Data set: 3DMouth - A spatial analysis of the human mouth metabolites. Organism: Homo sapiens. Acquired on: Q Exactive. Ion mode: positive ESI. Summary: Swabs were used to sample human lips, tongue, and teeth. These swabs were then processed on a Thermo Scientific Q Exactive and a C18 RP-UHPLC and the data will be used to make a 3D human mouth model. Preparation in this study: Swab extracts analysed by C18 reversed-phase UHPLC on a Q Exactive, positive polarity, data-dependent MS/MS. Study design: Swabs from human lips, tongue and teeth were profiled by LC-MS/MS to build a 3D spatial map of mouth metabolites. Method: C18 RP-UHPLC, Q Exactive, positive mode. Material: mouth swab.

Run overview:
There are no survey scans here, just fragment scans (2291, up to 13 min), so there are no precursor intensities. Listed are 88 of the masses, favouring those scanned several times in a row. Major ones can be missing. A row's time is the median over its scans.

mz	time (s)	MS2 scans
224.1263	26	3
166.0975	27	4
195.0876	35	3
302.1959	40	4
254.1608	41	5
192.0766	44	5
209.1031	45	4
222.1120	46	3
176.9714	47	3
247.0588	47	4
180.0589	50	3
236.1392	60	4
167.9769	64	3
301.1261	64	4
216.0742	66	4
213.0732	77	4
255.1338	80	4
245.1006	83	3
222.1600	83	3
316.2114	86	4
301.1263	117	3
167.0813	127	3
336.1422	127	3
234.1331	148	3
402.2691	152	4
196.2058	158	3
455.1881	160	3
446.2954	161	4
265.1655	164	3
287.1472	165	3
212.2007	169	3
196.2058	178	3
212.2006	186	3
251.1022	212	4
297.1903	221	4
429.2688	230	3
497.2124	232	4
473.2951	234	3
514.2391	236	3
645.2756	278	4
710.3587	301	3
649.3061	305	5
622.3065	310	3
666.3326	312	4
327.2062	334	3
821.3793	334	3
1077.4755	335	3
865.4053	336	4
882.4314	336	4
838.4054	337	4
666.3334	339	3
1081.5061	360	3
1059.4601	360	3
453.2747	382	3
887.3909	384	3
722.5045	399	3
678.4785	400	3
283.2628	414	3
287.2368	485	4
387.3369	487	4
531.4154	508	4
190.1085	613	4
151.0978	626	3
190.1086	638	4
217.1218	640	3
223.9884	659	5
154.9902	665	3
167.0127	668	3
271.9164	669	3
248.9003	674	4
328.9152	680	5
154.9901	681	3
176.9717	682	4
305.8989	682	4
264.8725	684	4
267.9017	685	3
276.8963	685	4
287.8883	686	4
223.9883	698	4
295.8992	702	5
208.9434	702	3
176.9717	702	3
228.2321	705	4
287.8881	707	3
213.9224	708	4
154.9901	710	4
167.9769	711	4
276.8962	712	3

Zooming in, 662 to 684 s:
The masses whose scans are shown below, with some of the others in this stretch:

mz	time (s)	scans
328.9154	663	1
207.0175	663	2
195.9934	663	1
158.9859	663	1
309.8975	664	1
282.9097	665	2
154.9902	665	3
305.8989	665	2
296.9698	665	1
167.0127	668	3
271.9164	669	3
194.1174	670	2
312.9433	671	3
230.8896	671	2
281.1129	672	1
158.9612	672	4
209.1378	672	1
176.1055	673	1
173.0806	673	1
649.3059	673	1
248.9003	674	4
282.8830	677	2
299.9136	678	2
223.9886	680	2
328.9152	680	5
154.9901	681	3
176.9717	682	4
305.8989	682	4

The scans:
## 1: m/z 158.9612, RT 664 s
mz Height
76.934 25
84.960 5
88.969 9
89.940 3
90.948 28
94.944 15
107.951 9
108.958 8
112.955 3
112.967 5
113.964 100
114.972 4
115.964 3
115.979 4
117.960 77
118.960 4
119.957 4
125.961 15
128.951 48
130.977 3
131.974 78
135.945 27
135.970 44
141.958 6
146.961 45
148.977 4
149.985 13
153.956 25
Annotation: Likely inorganic or metal-containing ion. Estimated probability 0.80.

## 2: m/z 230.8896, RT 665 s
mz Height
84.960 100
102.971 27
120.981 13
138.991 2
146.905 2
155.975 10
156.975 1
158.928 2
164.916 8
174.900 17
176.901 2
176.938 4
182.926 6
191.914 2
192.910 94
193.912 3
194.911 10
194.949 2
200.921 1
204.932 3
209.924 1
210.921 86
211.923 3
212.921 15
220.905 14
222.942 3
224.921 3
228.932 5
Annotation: Likely inorganic or metal-containing ion. Estimated probability 0.80.

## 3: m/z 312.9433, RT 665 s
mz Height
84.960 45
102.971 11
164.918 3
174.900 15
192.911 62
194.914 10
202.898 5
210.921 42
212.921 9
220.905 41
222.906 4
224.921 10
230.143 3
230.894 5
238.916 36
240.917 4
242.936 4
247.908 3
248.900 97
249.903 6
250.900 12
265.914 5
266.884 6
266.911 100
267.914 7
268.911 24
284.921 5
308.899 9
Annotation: Likely inorganic or metal-containing ion. Estimated probability 0.80.

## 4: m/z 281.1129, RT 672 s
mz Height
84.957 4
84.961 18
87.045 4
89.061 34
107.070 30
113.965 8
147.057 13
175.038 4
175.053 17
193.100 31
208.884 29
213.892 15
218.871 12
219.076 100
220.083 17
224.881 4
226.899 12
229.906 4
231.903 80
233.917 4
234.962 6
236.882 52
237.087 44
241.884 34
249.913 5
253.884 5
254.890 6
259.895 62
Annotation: Fragments with one fitting formula: 107.070 C4H11O3+, 89.061 C4H9O2+. No confident formula. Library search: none.

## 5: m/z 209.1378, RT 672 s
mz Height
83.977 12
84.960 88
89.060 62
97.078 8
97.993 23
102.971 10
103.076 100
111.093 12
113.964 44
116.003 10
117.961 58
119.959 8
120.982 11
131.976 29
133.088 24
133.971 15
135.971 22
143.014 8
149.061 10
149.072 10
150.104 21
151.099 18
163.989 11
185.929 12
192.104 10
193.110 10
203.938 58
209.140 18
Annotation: Ion C9H21O5+, likely [M+H]+ of C9H20O5; structure open. Some main peaks are unassigned, so the spectrum may be mixed.

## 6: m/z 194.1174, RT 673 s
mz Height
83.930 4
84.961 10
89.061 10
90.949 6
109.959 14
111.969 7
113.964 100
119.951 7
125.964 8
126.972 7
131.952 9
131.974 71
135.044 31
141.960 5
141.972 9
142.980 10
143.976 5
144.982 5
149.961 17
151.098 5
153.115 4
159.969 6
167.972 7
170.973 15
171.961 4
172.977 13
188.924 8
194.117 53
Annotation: Ion formula probably C11H16NO2+. Some main peaks are unassigned, so the spectrum may be mixed.

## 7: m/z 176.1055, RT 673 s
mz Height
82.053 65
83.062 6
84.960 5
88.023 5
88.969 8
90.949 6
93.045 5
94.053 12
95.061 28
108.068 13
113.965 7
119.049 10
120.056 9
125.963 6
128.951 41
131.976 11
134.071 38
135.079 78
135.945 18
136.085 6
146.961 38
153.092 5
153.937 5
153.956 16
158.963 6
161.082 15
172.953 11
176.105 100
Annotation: Ion formula probably C11H14NO+. This ion alone may not settle the call.

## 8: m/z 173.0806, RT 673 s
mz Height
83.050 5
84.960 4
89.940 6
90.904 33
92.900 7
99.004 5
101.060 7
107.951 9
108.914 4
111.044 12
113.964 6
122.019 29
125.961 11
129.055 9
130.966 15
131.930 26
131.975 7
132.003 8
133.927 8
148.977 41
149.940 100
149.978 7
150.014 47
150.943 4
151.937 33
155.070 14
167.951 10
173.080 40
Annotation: Ion formula C8H13O4+; adduct and structure open. This scan alone may not settle the call. Some main peaks are unassigned, so the spectrum may be mixed.

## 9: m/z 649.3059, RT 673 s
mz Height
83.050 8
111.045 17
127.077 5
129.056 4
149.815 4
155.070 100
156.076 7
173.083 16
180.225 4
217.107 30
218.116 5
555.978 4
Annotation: Ion formula probably C30H49O15+. Estimated probability 0.66.
Peak assignments:
83.050: C5H7O+
111.045: C6H7O2+
129.056: C6H9O3+
173.083: C8H13O4+
217.107: C10H17O5+
Chance of each structure for C30H48O15 [M+H]+:
0.22 O=C1CCCCC(=O)OCCOCCOC(=O)CCCCC(=O)OCCOCCOC(=O)CCCCC(=O)OCCOCCO1 (in silico)
0.78 not listed

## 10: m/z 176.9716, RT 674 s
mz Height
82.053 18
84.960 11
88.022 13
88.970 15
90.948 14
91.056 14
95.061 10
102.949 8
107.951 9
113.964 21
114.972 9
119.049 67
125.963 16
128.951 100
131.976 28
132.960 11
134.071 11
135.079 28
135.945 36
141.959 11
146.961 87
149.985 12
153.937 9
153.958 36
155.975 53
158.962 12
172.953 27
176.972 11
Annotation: Likely inorganic or metal-containing ion. Estimated probability 0.80.

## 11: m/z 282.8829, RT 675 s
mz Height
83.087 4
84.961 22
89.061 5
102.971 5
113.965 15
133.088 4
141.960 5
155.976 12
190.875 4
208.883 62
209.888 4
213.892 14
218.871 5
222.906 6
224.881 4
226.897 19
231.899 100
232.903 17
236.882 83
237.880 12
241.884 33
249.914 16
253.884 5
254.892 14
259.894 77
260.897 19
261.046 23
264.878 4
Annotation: Likely inorganic or metal-containing ion. Estimated probability 0.80.

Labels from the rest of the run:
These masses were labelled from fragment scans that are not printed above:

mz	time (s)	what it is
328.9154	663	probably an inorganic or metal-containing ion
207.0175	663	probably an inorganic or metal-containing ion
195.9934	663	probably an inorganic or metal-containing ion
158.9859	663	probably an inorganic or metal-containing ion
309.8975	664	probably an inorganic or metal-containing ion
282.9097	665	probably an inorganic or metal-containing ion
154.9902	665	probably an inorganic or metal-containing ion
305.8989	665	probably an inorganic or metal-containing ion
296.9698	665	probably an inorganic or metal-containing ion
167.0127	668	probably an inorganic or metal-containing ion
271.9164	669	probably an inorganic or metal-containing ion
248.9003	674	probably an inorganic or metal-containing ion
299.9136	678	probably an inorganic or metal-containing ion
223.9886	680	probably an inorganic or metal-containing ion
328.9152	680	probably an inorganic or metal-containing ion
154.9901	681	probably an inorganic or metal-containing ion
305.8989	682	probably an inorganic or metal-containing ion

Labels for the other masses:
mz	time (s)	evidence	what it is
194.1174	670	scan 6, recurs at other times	tentatively C11H16NO2+ (the spectrum may be mixed) (perhaps background, or a peak's tail)
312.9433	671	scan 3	probably an inorganic or metal-containing ion
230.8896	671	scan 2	probably an inorganic or metal-containing ion
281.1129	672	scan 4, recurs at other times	not assigned (perhaps background, or a peak's tail)
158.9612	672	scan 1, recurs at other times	probably an inorganic or metal-containing ion (perhaps background, or a peak's tail)
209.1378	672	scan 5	probably C9H20O5 [M+H]+ (the spectrum may be mixed)
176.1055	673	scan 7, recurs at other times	tentatively C11H14NO+ (perhaps background, or a peak's tail)
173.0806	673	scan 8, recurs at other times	probably C8H13O4+ (the spectrum may be mixed) (perhaps background, or a peak's tail)
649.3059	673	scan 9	tentatively C30H49O15+
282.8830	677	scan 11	probably an inorganic or metal-containing ion
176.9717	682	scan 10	probably an inorganic or metal-containing ion